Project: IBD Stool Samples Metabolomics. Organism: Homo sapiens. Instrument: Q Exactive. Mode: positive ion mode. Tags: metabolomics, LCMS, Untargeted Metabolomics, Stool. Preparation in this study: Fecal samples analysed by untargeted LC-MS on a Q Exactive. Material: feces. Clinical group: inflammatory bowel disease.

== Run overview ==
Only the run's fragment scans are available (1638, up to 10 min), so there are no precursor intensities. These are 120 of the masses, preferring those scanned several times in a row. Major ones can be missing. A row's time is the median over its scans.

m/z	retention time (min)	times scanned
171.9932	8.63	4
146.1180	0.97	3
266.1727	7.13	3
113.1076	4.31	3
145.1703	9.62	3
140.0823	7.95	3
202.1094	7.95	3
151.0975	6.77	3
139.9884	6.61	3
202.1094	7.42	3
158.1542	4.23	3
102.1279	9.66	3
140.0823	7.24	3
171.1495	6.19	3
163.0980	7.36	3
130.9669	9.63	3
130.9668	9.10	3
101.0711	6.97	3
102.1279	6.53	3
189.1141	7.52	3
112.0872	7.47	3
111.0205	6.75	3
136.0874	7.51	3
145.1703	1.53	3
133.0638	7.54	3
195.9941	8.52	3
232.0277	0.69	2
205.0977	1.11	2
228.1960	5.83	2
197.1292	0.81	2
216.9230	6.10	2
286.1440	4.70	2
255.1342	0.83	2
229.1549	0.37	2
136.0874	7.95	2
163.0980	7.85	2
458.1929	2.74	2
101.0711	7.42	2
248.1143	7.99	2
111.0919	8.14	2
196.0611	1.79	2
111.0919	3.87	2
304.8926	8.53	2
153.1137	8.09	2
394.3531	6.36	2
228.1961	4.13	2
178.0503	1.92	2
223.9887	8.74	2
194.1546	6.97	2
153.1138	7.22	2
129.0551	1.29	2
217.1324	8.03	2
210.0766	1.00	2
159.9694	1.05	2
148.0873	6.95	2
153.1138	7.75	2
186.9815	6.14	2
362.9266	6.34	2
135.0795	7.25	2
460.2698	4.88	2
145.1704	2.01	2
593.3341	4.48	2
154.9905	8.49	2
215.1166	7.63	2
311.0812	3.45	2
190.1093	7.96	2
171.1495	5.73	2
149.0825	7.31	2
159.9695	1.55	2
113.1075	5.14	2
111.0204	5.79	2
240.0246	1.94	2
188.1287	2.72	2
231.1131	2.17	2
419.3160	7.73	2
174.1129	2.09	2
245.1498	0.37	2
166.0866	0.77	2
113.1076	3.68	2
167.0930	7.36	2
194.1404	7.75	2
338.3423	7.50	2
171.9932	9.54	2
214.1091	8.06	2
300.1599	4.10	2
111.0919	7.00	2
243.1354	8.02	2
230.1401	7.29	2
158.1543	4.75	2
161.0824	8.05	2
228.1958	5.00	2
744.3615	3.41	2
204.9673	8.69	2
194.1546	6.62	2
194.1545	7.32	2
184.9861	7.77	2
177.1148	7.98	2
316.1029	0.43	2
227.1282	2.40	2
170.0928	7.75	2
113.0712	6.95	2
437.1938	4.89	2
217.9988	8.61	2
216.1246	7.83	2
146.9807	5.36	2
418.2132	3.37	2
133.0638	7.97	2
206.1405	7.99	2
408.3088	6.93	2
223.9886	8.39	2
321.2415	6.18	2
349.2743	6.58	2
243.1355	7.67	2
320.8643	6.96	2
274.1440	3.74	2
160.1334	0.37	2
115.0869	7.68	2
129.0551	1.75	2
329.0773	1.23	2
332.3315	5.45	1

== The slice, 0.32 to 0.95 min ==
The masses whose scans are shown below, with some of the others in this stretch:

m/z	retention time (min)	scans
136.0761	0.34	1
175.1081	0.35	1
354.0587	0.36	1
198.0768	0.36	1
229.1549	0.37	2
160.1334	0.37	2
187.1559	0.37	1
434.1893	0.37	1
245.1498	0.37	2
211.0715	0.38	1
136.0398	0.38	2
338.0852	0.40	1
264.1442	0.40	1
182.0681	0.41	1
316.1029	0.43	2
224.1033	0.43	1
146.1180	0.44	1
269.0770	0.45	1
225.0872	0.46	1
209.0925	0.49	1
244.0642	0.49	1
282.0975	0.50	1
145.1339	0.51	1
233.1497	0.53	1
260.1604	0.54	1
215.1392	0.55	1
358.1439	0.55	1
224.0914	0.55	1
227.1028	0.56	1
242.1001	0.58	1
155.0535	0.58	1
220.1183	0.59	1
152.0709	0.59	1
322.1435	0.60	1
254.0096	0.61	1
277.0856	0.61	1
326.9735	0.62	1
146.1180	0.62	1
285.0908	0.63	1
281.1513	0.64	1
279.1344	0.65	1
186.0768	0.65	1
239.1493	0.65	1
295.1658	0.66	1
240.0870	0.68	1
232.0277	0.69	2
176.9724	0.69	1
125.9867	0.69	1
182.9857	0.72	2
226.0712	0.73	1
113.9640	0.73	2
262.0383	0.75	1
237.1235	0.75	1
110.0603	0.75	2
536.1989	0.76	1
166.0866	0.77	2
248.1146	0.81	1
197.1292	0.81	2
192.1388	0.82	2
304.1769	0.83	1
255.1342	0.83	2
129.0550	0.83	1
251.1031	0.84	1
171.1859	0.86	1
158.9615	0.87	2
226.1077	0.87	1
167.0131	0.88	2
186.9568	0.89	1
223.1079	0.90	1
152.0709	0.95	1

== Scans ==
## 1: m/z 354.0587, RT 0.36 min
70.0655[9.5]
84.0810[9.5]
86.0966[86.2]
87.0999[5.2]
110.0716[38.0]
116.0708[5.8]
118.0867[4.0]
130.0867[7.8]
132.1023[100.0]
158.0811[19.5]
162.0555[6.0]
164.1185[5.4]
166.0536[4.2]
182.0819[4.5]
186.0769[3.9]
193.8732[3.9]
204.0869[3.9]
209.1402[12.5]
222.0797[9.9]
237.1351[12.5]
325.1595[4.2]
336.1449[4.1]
Tentative composition C13H17KNO8+. This ion alone may not settle the call. (p = 0.60).
Annotated peaks:
182.0819 = C9H12NO3+
162.0555 = C9H8NO2+
158.0811 = C7H12NO3+
132.1023 = C6H14NO2+
130.0867 = C6H12NO2+
116.0708 = C5H10NO2+
86.0966 = C5H12N+
84.0810 = C5H10N+
70.0655 = C4H8N+

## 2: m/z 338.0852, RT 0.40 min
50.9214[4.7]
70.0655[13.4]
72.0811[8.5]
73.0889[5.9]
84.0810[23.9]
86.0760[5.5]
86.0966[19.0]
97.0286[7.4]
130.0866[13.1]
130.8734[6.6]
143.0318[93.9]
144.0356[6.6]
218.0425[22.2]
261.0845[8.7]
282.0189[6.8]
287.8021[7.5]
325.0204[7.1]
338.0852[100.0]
Tentative composition C13H17NNaO8+. This ion alone may not settle the call. (p = 0.61).
Annotated peaks:
338.0852 = precursor
218.0425 = C9H9NNaO4+
143.0318 = C4H8NaO4+
130.0866 = C6H12NO2+
97.0286 = C5H5O2+
86.0966 = C5H12N+
84.0810 = C5H10N+
72.0811 = C4H10N+
70.0655 = C4H8N+

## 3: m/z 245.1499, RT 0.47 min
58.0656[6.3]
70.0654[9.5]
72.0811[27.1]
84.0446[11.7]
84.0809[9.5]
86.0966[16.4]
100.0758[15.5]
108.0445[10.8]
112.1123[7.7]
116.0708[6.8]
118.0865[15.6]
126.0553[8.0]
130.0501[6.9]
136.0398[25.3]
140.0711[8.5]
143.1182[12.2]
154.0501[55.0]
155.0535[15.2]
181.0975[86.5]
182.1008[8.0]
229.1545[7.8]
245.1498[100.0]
Tentative composition C11H21N2O4+. (p = 0.85).
Annotated peaks:
245.1498 = precursor
181.0975 = C9H13N2O2+
143.1182 = C7H15N2O+
140.0711 = C7H10NO2+
130.0501 = C5H8NO3+
126.0553 = C6H8NO2+
118.0865 = C5H12NO2+
116.0708 = C5H10NO2+
112.1123 = C7H14N+
108.0445 = C6H6NO+
100.0758 = C5H10NO+
86.0966 = C5H12N+
84.0809 = C5H10N+
84.0446 = C4H6NO+
72.0811 = C4H10N+
70.0654 = C4H8N+
58.0656 = C3H8N+

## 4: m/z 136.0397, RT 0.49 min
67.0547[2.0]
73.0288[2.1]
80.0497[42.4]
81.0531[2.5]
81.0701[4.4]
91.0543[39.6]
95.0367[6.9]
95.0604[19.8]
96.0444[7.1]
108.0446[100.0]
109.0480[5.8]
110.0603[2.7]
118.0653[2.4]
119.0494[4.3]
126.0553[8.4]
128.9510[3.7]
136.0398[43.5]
[M+H-H2O]+ of C7H7NO3; probably 5-Aminosalicylic acid, Nc1ccc(O)c(C(=O)O)c1 or a near isomer. (p = 0.73). Likely class: Benzene and substituted derivatives.
Possible structures for C7H7NO3 [M+H-H2O]+ (probability):
0.31 5-Aminosalicylic acid, Nc1ccc(O)c(C(=O)O)c1
0.06 3-Hydroxyanthranilic acid, Nc1c(O)cccc1C(=O)O
0.04 3-aminosalicylic acid, Nc1cccc(C(=O)O)c1O
0.59 other
Annotated peaks:
136.0398 = precursor
108.0446 = C6H6NO+ loss of CO
80.0497 = C5H6N+ loss of C2O2

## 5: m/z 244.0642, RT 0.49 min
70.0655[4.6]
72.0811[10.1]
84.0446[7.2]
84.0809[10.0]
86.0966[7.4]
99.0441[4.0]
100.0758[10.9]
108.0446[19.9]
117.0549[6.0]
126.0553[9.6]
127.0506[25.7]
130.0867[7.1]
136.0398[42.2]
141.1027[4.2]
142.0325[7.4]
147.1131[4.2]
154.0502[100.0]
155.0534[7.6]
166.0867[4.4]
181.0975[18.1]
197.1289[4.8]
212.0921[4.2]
Tentative formulas, best first: C10H14NO4S+, score 0.64. Top candidate: [M+H]+ of C10H13NO4S. Under C10H14NO4S+: assigned product ions: 212.0921 C10H14NO4+, 166.0867 C9H12NO2+, 154.0502 C7H8NO3+, 142.0325 C6H8NOS+, 136.0398 C7H6NO2+, 130.0867 C6H12NO2+, 126.0553 C6H8NO2+, 117.0549 C5H9O3+, 108.0446 C6H6NO+, 100.0758 C5H10NO+, 84.0809 C5H10N+, 84.0446 C4H6NO+, 72.0811 C4H10N+, 70.0655 C4H8N+. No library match.

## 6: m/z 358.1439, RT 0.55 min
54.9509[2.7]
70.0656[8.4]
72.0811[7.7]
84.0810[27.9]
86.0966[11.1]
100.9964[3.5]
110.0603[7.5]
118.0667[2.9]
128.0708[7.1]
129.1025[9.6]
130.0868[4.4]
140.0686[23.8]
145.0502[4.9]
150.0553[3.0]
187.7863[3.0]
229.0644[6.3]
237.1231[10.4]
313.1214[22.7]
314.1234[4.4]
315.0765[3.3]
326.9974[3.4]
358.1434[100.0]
Low-mass fragments fit 145.0502 C6H9O4+, 130.0868 C6H12NO2+, 129.1025 C6H13N2O+, 128.0708 C6H10NO2+, 110.0603 C6H8NO+, 86.0966 C5H12N+, 84.0810 C5H10N+, 72.0811 C4H10N+, 70.0656 C4H8N+. Commonly read as 86.0966 (leucine or isoleucine immonium), 84.0810 (lysine or pipecolate immonium), 70.0656 (proline immonium), though other structures fit. No confident formula. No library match.

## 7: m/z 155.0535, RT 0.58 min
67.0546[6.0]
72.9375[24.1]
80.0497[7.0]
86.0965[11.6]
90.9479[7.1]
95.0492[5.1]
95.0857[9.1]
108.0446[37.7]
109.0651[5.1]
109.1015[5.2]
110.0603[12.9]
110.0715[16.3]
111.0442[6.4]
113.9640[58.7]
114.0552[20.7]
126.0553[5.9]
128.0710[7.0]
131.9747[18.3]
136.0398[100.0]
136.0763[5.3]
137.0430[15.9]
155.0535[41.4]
Ion C7H8NO3+, likely [M+H]+ of C7H7NO3; structure open. What was isolated is the M+1 isotope of that ion. (p = 0.90)

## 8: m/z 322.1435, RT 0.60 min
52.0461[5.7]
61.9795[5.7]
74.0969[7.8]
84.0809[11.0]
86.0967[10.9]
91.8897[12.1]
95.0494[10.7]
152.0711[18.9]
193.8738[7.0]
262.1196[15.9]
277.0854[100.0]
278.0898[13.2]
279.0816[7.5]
Mass differences fit C2H7N to 277.0854. Low-mass fragments fit 152.0711 C8H10NO2+, 95.0494 C6H7O+, 86.0967 C5H12N+, 84.0809 C5H10N+, 74.0969 C4H12N+. No confident formula. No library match.

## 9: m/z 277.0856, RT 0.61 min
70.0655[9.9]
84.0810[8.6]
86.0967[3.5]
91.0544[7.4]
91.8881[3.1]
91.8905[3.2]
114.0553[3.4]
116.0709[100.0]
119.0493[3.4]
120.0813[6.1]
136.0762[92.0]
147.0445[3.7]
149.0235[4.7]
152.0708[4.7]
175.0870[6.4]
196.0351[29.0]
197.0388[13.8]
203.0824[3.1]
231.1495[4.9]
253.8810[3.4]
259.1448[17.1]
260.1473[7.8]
Ion C10H17N2O5S+, likely [M+H]+ of C10H16N2O5S; structure open. (p = 0.90). Likely class: Carboxylic acids and derivatives. This scan alone may not settle the call.
Annotated peaks:
175.0870 = C10H11N2O+
152.0708 = C8H10NO2+
149.0235 = C8H5O3+
136.0762 = C8H10NO+
120.0813 = C8H10N+
116.0709 = C5H10NO2+
91.0544 = C7H7+
84.0810 = C5H10N+
70.0655 = C4H8N+

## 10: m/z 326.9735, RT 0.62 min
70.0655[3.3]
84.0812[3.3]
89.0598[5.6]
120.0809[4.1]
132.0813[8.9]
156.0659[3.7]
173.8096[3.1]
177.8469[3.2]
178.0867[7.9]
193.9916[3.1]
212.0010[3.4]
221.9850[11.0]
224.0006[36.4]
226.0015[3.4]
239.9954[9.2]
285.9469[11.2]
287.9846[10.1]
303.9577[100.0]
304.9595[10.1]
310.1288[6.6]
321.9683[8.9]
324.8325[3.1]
Low-mass fragments fit 89.0598 C4H9O2+. No confident formula. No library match.

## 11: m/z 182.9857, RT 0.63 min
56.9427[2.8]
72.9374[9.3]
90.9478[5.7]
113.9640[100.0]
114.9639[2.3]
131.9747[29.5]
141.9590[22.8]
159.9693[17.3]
Reads as inorganic or metal-containing ion. (p = 0.80)

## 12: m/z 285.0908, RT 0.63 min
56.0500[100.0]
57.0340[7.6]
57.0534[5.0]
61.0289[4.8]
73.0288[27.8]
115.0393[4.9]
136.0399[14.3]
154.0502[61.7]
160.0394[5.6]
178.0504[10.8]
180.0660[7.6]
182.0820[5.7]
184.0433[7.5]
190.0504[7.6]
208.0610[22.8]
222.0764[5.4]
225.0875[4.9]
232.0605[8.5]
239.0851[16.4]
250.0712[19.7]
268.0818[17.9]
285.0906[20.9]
Ion C12H17N2O4S+, likely [M+H]+ of C12H16N2O4S; structure open. (p = 0.80).
Annotated peaks:
285.0906 = precursor
239.0851 = C11H15N2O2S+ loss of CH2O2
225.0875 = C10H13N2O4+ loss of C2H4S
222.0764 = C11H12NO4+ loss of CH5NS
208.0610 = C10H10NO4+ loss of C2H7NS
190.0504 = C10H8NO3+
184.0433 = C8H10NO2S+
182.0820 = C9H12NO3+
180.0660 = C9H10NO3+
178.0504 = C9H8NO3+
160.0394 = C9H6NO2+
154.0502 = C7H8NO3+
136.0399 = C7H6NO2+
115.0393 = C5H7O3+
73.0288 = C3H5O2+
61.0289 = C2H5O2+
57.0340 = C3H5O+
56.0500 = C3H6N+

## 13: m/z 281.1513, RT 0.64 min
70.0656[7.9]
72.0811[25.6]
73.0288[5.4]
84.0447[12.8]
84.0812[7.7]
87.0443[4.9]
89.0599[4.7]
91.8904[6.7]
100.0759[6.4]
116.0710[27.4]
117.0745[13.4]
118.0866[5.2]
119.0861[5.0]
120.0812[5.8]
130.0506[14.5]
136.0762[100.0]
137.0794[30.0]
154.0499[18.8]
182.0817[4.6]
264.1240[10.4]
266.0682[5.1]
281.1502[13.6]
Mass differences fit NH3 to 264.1240. Low-mass fragments fit 154.0499 C7H8NO3+, 136.0762 C8H10NO+, 130.0506 C5H8NO3+, 120.0812 C8H10N+, 118.0866 C5H12NO2+, 116.0710 C5H10NO2+, 100.0759 C5H10NO+, 84.0812 C5H10N+, 84.0447 C4H6NO+, 73.0288 C3H5O2+, 72.0811 C4H10N+, 70.0656 C4H8N+. Commonly read as 136.0762 (tyrosine immonium), though other structures fit. No confident formula. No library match.

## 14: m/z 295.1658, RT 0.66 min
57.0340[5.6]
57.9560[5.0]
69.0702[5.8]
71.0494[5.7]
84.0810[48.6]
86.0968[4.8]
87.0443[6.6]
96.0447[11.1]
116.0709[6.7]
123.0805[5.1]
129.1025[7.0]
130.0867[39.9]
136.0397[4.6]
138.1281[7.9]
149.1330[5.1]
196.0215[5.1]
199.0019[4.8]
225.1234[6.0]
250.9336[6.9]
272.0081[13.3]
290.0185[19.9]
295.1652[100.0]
Ion C15H23N2O4+, likely [M+H]+ of C15H22N2O4; structure open. This scan alone may not settle the call. (p = 0.74).
Annotated peaks:
295.1652 = precursor
225.1234 = C11H17N2O3+ loss of C4H6O
149.1330 = C11H17+
138.1281 = C9H16N+
136.0397 = C7H6NO2+
130.0867 = C6H12NO2+
129.1025 = C6H13N2O+
123.0805 = C8H11O+
116.0709 = C5H10NO2+
96.0447 = C5H6NO+
87.0443 = C4H7O2+
86.0968 = C5H12N+
84.0810 = C5H10N+
71.0494 = C4H7O+
69.0702 = C5H9+
57.0340 = C3H5O+

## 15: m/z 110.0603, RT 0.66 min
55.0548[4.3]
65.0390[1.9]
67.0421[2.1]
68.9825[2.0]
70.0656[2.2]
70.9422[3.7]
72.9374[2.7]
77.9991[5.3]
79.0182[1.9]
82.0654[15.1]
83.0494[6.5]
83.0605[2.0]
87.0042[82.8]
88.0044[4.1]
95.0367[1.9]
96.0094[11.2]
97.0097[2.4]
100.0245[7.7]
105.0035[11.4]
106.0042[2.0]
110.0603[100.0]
Tentative composition C6H8NO+. This scan alone may not settle the call.

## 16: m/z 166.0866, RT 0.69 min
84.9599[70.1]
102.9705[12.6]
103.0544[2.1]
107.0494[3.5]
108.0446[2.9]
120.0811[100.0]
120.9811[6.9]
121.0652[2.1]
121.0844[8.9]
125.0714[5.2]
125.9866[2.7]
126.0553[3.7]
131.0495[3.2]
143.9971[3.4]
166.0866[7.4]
[M+H]+ of C9H11NO2, probably Phenylalanine, NC(Cc1ccccc1)C(=O)O. (p = 0.82).
Possible structures for C9H11NO2 [M+H]+ (probability):
0.82 Phenylalanine, NC(Cc1ccccc1)C(=O)O
0.18 other
Annotated peaks:
166.0866 = precursor
120.0811 = C8H10N+ phenylalanine immonium

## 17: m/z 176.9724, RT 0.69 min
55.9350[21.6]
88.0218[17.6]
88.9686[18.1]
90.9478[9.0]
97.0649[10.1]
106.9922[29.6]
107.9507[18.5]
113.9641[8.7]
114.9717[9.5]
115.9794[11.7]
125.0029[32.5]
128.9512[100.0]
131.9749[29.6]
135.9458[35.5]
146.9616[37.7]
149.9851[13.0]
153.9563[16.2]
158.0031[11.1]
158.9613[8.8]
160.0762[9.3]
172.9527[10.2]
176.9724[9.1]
Reads as inorganic or metal-containing ion. (p = 0.80)

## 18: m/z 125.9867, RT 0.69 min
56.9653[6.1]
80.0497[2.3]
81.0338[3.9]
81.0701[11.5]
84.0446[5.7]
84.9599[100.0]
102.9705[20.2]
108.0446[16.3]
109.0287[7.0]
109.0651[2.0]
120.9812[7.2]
Probably not a sample metabolite as such: calcium adduct ion, CaC3H4NO2+. (p = 0.65)

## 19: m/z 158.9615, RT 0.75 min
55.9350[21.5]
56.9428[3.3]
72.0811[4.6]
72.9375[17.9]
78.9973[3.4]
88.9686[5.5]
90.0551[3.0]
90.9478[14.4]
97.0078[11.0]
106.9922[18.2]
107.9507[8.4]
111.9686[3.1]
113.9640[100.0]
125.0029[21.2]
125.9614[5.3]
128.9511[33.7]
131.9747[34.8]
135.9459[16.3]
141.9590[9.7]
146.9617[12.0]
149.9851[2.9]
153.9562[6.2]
Reads as salt cluster ion. (p = 0.80)

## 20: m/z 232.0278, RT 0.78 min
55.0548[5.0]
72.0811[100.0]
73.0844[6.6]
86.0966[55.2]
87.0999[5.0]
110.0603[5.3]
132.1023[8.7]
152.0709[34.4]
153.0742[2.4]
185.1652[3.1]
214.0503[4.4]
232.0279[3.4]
Ion formula C8H10NO5S+; adduct and structure open. This scan alone may not settle the call.

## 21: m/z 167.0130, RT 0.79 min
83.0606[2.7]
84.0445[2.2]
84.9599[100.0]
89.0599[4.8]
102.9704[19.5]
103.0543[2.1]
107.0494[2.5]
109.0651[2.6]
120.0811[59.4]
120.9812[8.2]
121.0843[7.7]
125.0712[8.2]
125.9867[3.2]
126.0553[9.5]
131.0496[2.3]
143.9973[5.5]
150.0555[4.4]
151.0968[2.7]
Probably not a sample metabolite as such: calcium adduct ion, CaC5H7N2O2+. (p = 0.86)

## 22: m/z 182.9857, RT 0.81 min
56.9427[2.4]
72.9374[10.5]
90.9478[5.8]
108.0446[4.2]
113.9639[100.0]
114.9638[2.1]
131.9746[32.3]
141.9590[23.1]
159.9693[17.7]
Reads as inorganic or metal-containing ion. (p = 0.80)

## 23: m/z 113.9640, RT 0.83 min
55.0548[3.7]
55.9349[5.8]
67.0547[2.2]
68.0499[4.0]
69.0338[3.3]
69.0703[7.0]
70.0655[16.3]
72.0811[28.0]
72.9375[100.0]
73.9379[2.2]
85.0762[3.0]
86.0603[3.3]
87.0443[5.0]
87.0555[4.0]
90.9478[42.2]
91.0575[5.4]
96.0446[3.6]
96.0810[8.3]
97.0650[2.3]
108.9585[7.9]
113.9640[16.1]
Probably not a sample metabolite as such: iron adduct ion, FeC2H4NO+. (p = 0.97)

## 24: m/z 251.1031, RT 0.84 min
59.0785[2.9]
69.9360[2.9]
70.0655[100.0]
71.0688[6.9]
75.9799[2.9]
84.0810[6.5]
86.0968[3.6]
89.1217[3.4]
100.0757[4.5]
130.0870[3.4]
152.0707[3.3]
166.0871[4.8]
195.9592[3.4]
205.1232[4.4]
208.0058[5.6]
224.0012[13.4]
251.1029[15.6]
Ion C12H15N2O4+, likely [M+H]+ of C12H14N2O4; structure open. (p = 0.86).
Possible structures for C12H14N2O4 [M+H]+ (probability):
0.12 O=C(O)c1cc(NC(=O)C2CCCN2)ccc1O
0.88 other
Annotated peaks:
251.1029 = precursor
166.0871 = C9H12NO2+ loss of C3H3NO2
100.0757 = C5H10NO+
84.0810 = C5H10N+
70.0655 = C4H8N+

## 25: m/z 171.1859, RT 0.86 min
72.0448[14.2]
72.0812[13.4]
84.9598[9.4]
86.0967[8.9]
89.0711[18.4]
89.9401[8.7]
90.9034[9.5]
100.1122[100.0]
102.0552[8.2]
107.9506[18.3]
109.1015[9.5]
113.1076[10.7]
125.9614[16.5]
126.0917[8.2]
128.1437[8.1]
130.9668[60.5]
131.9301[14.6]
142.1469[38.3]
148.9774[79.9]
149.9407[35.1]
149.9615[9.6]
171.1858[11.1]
Ion formula C10H23N2+; adduct and structure open. This scan alone may not settle the call. Some main peaks are unassigned, so the spectrum may be mixed.

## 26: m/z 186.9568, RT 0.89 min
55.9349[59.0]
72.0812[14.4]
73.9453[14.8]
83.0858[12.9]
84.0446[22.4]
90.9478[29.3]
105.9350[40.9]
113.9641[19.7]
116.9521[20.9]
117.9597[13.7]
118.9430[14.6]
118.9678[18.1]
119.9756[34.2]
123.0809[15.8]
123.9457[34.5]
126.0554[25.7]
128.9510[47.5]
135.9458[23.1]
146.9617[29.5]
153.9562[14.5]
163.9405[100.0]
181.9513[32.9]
Reads as inorganic or metal-containing ion. (p = 0.80)

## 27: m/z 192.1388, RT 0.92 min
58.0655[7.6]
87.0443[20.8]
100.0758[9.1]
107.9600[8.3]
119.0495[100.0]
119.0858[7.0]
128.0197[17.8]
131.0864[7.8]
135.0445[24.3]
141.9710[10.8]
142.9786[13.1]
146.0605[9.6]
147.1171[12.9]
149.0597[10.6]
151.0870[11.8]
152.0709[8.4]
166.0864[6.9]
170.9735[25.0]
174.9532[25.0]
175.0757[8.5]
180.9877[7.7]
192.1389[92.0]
Ion formula C12H18NO+; adduct and structure open.

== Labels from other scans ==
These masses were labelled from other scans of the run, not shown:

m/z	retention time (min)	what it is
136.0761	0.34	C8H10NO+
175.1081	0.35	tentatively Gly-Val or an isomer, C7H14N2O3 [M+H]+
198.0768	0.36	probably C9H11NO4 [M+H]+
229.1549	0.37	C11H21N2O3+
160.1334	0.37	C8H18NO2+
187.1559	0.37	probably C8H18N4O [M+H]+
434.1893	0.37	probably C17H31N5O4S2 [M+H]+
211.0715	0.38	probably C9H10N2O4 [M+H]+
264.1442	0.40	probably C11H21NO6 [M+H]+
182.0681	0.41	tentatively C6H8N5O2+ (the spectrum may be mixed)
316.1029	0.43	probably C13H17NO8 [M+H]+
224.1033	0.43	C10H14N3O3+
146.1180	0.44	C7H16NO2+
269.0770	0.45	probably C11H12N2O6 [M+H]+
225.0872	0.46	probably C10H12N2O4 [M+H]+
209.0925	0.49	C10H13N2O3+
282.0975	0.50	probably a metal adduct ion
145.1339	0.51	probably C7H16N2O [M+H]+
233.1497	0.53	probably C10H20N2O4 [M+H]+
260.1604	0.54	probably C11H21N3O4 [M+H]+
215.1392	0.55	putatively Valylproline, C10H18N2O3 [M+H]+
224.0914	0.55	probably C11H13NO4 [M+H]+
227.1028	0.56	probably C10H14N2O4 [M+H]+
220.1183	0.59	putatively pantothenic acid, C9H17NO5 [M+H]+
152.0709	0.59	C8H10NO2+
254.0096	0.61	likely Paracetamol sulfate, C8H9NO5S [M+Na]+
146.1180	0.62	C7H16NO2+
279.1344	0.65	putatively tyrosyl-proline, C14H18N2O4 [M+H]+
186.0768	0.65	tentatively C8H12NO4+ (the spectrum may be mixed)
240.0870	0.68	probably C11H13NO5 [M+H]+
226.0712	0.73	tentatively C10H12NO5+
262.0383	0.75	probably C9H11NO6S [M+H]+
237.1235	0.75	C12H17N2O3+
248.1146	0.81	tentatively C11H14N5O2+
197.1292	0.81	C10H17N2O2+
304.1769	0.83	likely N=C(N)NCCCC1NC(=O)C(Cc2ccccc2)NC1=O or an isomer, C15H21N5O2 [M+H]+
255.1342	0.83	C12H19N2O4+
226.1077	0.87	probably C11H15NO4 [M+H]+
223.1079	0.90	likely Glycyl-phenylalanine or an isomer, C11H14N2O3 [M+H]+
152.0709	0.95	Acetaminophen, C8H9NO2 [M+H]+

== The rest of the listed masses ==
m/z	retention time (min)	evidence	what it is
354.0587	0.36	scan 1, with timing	probably [M+K]+ of the molecule that gives 316.1029 (C13H17NO8)
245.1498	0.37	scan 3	tentatively C11H21N2O4+
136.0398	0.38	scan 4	likely 5-Aminosalicylic acid or an isomer, C7H7NO3 [M+H-H2O]+
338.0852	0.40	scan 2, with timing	probably [M+Na]+ of the molecule that gives 316.1029 (C13H17NO8)
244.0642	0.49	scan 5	no label
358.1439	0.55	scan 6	no label
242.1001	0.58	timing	probably [M+Na]+ of the molecule that gives 220.1183 (putatively pantothenic acid)
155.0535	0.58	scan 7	perhaps an isotope peak of C7H8NO3+
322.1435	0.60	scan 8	no label
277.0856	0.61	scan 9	probably C10H16N2O5S [M+H]+
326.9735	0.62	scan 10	no label
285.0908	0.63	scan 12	probably C12H16N2O4S [M+H]+
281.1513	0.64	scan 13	no label
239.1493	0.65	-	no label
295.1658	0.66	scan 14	probably C15H22N2O4 [M+H]+
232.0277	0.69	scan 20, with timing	probably [M+H]+ of the molecule that gives 254.0096 (likely Paracetamol sulfate)
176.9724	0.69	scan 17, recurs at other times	probably an inorganic or metal-containing ion (perhaps background, or a peak's tail)
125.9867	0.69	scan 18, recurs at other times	probably a calcium adduct ion (perhaps background, or a peak's tail)
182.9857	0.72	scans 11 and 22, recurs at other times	probably an inorganic or metal-containing ion (perhaps background, or a peak's tail)
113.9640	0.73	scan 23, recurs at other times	probably an iron adduct ion (perhaps background, or a peak's tail)
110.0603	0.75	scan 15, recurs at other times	tentatively C6H8NO+ (perhaps background, or a peak's tail)
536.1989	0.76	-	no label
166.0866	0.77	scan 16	likely Phenylalanine, C9H11NO2 [M+H]+
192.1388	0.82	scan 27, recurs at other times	probably C12H18NO+ (perhaps background, or a peak's tail)
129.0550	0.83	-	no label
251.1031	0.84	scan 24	probably C12H14N2O4 [M+H]+
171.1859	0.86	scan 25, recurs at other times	probably C10H23N2+ (the spectrum may be mixed) (perhaps background, or a peak's tail)
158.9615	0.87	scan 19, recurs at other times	probably a salt cluster ion (perhaps background, or a peak's tail)
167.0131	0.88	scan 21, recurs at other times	probably a calcium adduct ion (perhaps background, or a peak's tail)
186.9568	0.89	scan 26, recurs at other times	probably an inorganic or metal-containing ion (perhaps background, or a peak's tail)

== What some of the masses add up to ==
- At 0.43 min, 3 masses probably come from one molecule, C13H17NO8: 316.1029 [M+H]+, 338.0852 [M+Na]+ and 354.0587 [M+K]+.
- At 0.59 min, 2 masses probably come from one molecule, putatively pantothenic acid (C9H17NO5): 220.1183 [M+H]+ and 242.1001 [M+Na]+.
- At 0.61 min, 2 masses probably come from one molecule, likely Paracetamol sulfate (C8H9NO5S): 254.0096 [M+Na]+ and 232.0277 [M+H]+.